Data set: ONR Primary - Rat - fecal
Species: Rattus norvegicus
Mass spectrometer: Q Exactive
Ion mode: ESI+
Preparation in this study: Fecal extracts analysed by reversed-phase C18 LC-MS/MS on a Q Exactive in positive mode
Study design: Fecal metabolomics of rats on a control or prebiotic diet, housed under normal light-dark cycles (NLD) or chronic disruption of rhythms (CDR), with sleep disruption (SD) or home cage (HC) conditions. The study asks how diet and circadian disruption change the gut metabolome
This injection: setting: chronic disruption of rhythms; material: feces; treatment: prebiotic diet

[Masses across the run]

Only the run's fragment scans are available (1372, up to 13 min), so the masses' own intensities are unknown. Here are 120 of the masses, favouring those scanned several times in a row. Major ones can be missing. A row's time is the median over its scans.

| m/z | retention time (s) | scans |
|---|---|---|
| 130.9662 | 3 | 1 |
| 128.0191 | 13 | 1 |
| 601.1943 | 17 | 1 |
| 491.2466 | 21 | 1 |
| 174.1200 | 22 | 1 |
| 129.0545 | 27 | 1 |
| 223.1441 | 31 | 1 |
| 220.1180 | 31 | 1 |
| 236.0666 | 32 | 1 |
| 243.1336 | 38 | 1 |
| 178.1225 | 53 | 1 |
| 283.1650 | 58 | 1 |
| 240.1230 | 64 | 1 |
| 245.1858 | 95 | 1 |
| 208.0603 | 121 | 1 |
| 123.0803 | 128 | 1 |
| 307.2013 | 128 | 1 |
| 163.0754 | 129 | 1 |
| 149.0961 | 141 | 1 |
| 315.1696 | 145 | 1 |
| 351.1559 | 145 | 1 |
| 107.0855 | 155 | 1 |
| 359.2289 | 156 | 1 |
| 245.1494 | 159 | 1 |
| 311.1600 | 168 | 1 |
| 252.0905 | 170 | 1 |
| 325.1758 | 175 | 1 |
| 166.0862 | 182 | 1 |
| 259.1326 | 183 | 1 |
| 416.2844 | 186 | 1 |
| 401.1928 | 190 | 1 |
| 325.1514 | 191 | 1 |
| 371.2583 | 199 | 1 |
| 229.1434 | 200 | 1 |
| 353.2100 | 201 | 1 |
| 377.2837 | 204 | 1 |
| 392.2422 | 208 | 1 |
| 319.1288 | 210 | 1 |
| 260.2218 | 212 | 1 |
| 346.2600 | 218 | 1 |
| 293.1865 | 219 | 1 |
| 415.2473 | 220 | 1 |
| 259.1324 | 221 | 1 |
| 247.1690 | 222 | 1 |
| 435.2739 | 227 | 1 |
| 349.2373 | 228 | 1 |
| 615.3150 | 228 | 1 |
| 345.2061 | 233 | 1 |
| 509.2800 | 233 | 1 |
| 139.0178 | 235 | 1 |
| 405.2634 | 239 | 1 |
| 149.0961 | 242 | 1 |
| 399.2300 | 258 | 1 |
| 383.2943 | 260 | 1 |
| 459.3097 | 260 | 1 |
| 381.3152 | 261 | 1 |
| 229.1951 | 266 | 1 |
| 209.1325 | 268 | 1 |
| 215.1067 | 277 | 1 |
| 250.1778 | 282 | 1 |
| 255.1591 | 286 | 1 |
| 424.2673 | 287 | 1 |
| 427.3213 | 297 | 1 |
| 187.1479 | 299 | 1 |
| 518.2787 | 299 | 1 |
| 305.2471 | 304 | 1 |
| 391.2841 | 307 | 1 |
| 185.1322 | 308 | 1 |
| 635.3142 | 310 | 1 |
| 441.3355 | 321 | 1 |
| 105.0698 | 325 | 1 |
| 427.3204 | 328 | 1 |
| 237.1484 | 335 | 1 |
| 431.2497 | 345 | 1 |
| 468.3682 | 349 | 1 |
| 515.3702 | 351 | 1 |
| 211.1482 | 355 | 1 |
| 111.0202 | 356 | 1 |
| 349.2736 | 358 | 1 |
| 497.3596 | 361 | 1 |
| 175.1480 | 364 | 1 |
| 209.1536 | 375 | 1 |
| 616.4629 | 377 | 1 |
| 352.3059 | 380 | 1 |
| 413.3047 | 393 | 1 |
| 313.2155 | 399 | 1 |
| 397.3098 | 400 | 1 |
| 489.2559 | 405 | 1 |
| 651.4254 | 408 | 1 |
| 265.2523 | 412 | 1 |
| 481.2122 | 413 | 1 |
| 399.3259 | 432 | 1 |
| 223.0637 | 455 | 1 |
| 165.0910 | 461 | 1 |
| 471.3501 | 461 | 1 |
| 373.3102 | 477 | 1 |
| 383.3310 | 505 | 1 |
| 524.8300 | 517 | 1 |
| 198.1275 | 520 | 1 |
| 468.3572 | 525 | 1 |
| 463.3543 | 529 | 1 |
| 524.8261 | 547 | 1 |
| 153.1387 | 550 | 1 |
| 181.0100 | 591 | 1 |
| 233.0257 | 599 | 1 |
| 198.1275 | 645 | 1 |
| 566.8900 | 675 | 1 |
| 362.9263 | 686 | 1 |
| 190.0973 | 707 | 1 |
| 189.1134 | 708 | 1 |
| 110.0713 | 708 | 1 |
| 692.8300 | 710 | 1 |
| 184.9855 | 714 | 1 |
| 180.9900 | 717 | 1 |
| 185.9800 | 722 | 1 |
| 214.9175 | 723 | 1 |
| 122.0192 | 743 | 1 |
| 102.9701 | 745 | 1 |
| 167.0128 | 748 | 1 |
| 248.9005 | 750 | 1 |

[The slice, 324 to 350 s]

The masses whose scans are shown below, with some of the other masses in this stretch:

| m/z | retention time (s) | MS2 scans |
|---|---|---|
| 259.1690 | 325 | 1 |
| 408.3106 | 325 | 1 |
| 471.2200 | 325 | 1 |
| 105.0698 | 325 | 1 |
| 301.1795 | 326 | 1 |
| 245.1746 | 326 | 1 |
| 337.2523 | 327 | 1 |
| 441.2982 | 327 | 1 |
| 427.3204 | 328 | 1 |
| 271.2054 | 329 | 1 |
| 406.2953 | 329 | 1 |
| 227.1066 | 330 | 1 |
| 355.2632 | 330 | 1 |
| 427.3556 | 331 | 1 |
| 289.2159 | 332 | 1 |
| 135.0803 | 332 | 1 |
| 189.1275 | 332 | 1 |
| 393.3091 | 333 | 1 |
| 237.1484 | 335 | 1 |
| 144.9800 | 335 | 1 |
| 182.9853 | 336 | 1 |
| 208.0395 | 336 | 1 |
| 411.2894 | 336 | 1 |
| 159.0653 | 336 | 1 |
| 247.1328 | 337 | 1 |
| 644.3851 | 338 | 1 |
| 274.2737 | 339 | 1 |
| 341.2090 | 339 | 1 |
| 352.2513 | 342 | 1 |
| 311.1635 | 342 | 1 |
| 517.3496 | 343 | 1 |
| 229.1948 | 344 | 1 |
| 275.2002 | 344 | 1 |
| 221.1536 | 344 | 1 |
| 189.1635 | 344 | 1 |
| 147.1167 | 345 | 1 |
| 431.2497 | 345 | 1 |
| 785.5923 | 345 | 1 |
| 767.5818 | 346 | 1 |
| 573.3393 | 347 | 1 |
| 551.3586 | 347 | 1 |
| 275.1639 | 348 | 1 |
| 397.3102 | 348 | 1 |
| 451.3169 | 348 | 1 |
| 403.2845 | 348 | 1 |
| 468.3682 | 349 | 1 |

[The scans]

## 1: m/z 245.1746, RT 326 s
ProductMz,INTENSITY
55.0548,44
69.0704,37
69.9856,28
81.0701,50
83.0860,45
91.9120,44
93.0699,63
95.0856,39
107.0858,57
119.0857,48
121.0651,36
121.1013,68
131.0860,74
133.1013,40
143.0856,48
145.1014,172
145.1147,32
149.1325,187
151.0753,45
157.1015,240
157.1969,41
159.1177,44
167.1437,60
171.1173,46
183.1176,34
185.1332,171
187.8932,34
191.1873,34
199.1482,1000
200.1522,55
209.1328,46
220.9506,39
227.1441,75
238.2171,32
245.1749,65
Tentative composition C13H25O4+. Some main peaks are unassigned, so the spectrum may be mixed.

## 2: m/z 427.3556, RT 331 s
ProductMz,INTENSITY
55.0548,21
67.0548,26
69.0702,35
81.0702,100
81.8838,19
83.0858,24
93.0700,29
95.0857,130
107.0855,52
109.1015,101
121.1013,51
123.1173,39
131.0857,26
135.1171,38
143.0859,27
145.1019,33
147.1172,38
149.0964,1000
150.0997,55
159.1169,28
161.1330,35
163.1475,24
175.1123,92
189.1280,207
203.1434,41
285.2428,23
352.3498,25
C29H47O2+; most likely C29H46O2 as [M+H]+. No structure assigned. Likely class: Prenol lipids.
Candidates for C29H46O2 [M+H]+, with the chance of each: CC(C)=CCCC(C)=CCCC(C)CCCC1(C)CCc2c(C)c(O)c(C)c(C)c2O1: 14%; CC(=CCCC1(C)CCc2c(C)cc(C)c(C)c2O1)CCC=C(C)CCCC(C)CO (in silico): 9%; none of these: 77%
Annotated peaks: 81.0702 C6H9+; 95.0857 C7H11+; 107.0855 C8H11+; 109.1015 C8H13+; 121.1013 C9H13+; 149.0964 C10H13O+; 175.1123 C12H15O+; 189.1280 C13H17O+; 203.1434 C14H19O+

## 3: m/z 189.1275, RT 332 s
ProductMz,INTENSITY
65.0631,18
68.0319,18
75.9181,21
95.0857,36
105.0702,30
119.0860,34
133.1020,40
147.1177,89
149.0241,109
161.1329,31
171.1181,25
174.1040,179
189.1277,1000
Tentative composition C13H17O+. May be an in-source fragment.
Annotated peaks: 95.0857 C7H11+ (C6H6O lost); 105.0702 C8H9+ (C5H8O lost); 119.0860 C9H11+ (C4H6O lost); 133.1020 C10H13+ (C3H4O lost); 147.1177 C11H15+ (C2H2O lost); 161.1329 C12H17+ (CO lost); 174.1040 C12H14O+•; 189.1277 precursor

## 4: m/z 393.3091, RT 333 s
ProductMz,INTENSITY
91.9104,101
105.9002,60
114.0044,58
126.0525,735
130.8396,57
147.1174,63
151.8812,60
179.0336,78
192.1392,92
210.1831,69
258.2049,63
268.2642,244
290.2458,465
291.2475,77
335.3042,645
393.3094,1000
[M+Na]+ of C21H42N2O3; probably Myristamidopropyl betaine, CCCCCCCCCCCCCC(=O)NCCC[N+](C)(C)CC(=O)[O-] or a near isomer.
Annotated peaks: 126.0525 C4H9NNaO2+; 147.1174 C11H15+; 192.1392 C12H18NO+; 210.1831 C11H25NNaO+; 268.2642 C17H34NO+; 290.2458 C17H33NNaO+; 335.3042 C19H40N2NaO+ (C2H2O2 lost); 393.3094 precursor

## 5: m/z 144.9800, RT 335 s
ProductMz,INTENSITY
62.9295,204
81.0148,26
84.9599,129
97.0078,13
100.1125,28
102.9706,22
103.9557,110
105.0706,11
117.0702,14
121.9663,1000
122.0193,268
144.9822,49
Reads as inorganic or metal-containing ion.

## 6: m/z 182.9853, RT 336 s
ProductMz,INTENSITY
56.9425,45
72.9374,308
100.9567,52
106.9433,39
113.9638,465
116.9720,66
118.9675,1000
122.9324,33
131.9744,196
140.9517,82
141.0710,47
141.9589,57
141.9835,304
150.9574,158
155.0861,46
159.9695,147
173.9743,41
Reads as inorganic or metal-containing ion.

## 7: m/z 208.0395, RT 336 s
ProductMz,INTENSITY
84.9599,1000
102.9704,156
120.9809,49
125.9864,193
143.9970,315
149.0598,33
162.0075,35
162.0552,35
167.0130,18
Likely calcium adduct ion: CaC7H10N3O2+.

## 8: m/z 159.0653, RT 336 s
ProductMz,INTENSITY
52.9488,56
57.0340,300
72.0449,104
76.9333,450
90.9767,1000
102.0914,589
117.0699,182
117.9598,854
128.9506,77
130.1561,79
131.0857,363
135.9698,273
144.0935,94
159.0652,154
Reads as inorganic or metal-containing ion. This scan alone may not settle the call.

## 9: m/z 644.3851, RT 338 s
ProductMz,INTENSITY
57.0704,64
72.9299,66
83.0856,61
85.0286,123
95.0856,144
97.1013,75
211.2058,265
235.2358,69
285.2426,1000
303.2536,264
Tentative composition C29H58NO14+.
Annotated peaks: 57.0704 C4H9+; 83.0856 C6H11+; 85.0286 C4H5O2+; 95.0856 C7H11+; 97.1013 C7H13+; 211.2058 C14H27O+; 285.2426 C17H33O3+; 303.2536 C17H35O4+

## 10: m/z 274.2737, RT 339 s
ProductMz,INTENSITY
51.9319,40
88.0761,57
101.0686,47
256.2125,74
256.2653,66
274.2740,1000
Composition C16H36NO2+; not identified further.

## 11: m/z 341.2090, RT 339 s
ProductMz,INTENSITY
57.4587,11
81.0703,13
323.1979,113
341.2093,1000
Tentative composition C20H30NaO3+. This scan alone may not settle the call.
Candidates for C20H30O3 [M+Na]+, with the chance of each: (Ent-7alpha)-7-Hydroxy-8(14),15-pimaradien-19-oic acid, C=CC1(C)C=C2C(O)CC3C(C)(C(=O)O)CCCC3(C)C2CC1: 12%; none of these: 88%
Annotated peaks: 81.0703 C6H9+; 323.1979 C20H28NaO2+ (H2O lost); 341.2093 precursor

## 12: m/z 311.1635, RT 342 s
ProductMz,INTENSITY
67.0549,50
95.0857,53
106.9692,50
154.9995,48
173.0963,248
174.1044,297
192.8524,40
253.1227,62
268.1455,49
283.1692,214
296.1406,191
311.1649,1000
Tentative composition C20H23O3+.
Annotated peaks: 67.0549 C5H7+; 95.0857 C7H11+; 173.0963 C12H13O+; 174.1044 C12H14O+•; 253.1227 C17H17O2+ (C3H6O lost); 268.1455 C18H20O2+•; 283.1692 C19H23O2+ (CO lost); 296.1406 C19H20O3+•; 311.1649 precursor

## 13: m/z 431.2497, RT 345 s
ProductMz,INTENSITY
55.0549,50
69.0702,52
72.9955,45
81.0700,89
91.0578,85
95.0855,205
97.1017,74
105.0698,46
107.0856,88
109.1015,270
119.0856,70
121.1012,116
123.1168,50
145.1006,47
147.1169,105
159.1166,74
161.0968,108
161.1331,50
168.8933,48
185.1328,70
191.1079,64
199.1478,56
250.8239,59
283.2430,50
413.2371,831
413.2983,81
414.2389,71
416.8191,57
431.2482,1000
Tentative composition C28H32FN2O+.
Annotated peaks: 55.0549 C4H7+; 69.0702 C5H9+; 81.0700 C6H9+; 95.0855 C7H11+; 97.1017 C7H13+; 105.0698 C8H9+; 107.0856 C8H11+; 109.1015 C8H13+; 119.0856 C9H11+; 121.1012 C9H13+; 123.1168 C9H15+; 145.1006 C11H13+; 147.1169 C11H15+; 159.1166 C12H15+; 161.0968 C11H13O+; 185.1328 C14H17+; 199.1478 C15H19+; 431.2482 precursor

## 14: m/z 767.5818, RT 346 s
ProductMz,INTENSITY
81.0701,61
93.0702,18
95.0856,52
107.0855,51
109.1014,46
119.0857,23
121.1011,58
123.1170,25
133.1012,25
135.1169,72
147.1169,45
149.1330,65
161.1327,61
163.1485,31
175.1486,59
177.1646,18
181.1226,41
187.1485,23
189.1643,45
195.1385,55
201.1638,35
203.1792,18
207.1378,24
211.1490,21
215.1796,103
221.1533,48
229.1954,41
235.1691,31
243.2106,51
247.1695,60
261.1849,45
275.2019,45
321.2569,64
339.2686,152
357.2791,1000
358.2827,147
[M+H]+ of C48H78O7; a weak lead is CC(CCC(=O)OC1CCC2(C)C(CCC3C2CC(O)C2(C)C(C(C)CCC(=O)O)CCC32)C1)C1CCC2C3CCC4CC(O)CCC4(C)C3CC(O)C12C or something close to it. Likely class: Steroids and steroid derivatives.
Annotated peaks: 81.0701 C6H9+; 95.0856 C7H11+; 107.0855 C8H11+; 109.1014 C8H13+; 121.1011 C9H13+; 135.1169 C10H15+; 147.1169 C11H15+; 149.1330 C11H17+; 161.1327 C12H17+; 175.1486 C13H19+; 181.1226 C11H17O2+; 189.1643 C14H21+; 195.1385 C12H19O2+; 215.1796 C16H23+; 221.1533 C14H21O2+; 229.1954 C17H25+; 243.2106 C18H27+; 247.1695 C16H23O2+; 261.1849 C17H25O2+; 275.2019 C18H27O2+; 321.2569 C24H33+; 339.2686 C24H35O+; 357.2791 C24H37O2+

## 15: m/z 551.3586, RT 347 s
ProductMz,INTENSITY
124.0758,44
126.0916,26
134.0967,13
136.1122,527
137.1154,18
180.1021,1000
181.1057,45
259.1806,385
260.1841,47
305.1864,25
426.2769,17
Formula candidates: C32H47N4O4+ 0.18. Low-mass fragments fit 136.1122 C9H14N+.

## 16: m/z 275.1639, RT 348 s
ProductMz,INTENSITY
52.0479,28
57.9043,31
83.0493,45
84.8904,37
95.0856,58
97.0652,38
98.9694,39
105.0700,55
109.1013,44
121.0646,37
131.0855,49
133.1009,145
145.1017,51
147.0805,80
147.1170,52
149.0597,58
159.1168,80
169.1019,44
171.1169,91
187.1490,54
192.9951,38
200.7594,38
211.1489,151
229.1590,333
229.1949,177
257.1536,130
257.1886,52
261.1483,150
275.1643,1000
C17H23O3+; most likely C17H22O3 as [M+H]+. No structure assigned.
Candidates for C17H22O3 [M+H]+, with the chance of each: CC12CCCC3(OC1=O)C2CC=C1CC(=O)CCC13C: 9%; CC1(C(=O)O)CCCC2(C)C3=CC(=O)CCC3=CCC12: 7%; CC12CCC(=O)C=C1CCC1C2=CCCC1(C)C(=O)O: 6%; CC1C(=O)CCC2(C)C1=CCC1(C(=O)O)CCCC=C21: 5%; none of these: 73%
Annotated peaks: 83.0493 C5H7O+; 95.0856 C7H11+; 97.0652 C6H9O+; 105.0700 C8H9+; 109.1013 C8H13+; 121.0646 C8H9O+; 131.0855 C10H11+; 133.1009 C10H13+; 145.1017 C11H13+; 147.0805 C10H11O+; 147.1170 C11H15+; 149.0597 C9H9O2+; 159.1168 C12H15+; 169.1019 C13H13+; 171.1169 C13H15+; 187.1490 C14H19+ (C3H4O3 lost); 211.1489 C16H19+ (CH2O2 + H2O lost); 229.1590 C16H21O+ (CH2O2 lost); 257.1536 C17H21O2+ (H2O lost); 261.1483 C16H21O3+ (CH2 lost); 275.1643 precursor

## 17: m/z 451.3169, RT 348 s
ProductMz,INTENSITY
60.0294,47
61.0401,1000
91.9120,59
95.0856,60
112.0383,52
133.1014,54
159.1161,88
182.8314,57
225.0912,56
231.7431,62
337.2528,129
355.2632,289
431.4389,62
C25H43N2O5+; most likely C25H42N2O5 as [M+H]+. No structure assigned. This scan alone may not settle the call.
Candidates for C25H42N2O5 [M+H]+, with the chance of each: CC(CCC(=O)O)C1CCC2C3C(O)CC4CC(NC(N)=O)CCC4(C)C3CC(O)C12C (in silico): 12%; none of these: 88%
Annotated peaks: 95.0856 C7H11+; 133.1014 C10H13+; 159.1161 C12H15+; 225.0912 C15H13O2+; 337.2528 C24H33O+; 355.2632 C24H35O2+

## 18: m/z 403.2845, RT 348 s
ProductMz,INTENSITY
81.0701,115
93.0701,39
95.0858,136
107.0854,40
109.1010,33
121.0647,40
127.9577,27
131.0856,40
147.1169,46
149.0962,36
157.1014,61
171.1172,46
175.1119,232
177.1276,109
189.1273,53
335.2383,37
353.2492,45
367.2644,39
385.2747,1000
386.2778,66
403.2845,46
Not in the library, but it fragments like a known compound (COC(=O)CCC(C)C1CCC2C3CC(=O)C4CC(O)CCC4(C)C3CCC12C) offset by -2.0157 = -H2. That gives C25H38O4 ([M+H]+). The scaffold is a hypothesis.
Annotated peaks: 81.0701 C6H9+; 93.0701 C7H9+; 95.0858 C7H11+; 107.0854 C8H11+; 109.1010 C8H13+; 121.0647 C8H9O+; 131.0856 C10H11+; 147.1169 C11H15+; 149.0962 C10H13O+; 157.1014 C12H13+; 171.1172 C13H15+; 175.1119 C12H15O+; 177.1276 C12H17O+; 189.1273 C13H17O+; 335.2383 C24H31O+; 353.2492 C24H33O2+; 367.2644 C25H35O2+ (2 H2O lost); 385.2747 C25H37O3+ (H2O lost); 403.2845 precursor

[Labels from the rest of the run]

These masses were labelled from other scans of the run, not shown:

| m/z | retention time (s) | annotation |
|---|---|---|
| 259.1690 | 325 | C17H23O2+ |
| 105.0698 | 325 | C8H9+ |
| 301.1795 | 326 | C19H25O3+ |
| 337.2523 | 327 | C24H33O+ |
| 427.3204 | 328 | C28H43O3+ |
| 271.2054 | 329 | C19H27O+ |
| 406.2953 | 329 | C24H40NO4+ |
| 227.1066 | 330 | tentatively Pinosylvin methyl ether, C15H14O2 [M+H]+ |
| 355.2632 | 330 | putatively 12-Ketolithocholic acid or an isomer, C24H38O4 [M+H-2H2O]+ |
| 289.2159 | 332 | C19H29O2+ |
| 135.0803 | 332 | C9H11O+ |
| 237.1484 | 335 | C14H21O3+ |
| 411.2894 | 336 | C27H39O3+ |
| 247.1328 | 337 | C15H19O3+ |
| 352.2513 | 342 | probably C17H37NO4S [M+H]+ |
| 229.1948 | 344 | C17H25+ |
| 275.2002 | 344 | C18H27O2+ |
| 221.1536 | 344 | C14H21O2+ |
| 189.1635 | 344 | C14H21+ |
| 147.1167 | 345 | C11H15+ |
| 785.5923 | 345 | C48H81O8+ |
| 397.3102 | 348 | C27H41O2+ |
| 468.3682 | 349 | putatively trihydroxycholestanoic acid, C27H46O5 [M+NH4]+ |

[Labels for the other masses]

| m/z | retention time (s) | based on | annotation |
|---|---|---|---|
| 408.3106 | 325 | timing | probably [M+NH4]+ of the molecule that gives 355.2632 (putatively 12-Ketolithocholic acid or an isomer) |
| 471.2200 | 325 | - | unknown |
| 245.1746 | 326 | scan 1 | tentatively C13H25O4+ (the spectrum may be mixed) |
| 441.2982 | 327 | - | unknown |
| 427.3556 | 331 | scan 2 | probably C29H46O2 [M+H]+ |
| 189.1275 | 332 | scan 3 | tentatively C13H17O+ |
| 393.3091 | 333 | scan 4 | likely Myristamidopropyl betaine or an isomer, C21H42N2O3 [M+Na]+, usually a lab contaminant |
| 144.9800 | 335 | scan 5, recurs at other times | probably an inorganic or metal-containing ion (perhaps background, or a peak's tail) |
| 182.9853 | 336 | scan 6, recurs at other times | probably an inorganic or metal-containing ion (perhaps background, or a peak's tail) |
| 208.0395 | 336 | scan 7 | probably a calcium adduct ion |
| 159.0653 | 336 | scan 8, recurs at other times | probably an inorganic or metal-containing ion (perhaps background, or a peak's tail) |
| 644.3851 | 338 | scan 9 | tentatively C29H58NO14+ |
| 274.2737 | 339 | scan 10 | probably C16H36NO2+ |
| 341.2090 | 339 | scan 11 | tentatively C20H30NaO3+ |
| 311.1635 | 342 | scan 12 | tentatively C20H23O3+ |
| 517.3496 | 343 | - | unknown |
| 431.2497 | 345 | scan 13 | tentatively C28H32FN2O+ |
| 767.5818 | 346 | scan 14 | tentatively CC(CCC(=O)OC1CCC2(C)C(CCC3C2CC(O)C2(C)C(C(C)CCC(=O)O)CCC32)C1)C1CCC2C3CCC4CC(O)CCC4(C)C3CC(O)C12C or an isomer, C48H78O7 [M+H]+ |
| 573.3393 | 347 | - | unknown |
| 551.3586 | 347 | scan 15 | unknown |
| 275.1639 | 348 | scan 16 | probably C17H22O3 [M+H]+ |
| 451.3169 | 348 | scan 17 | probably C25H42N2O5 [M+H]+ |
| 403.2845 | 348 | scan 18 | probably C25H38O4 [M+H]+ |

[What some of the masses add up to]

- At 330 s, 2 masses probably come from one molecule, putatively 12-Ketolithocholic acid or an isomer (C24H38O4): 355.2632 [M+H-2H2O]+ and 408.3106 [M+NH4]+.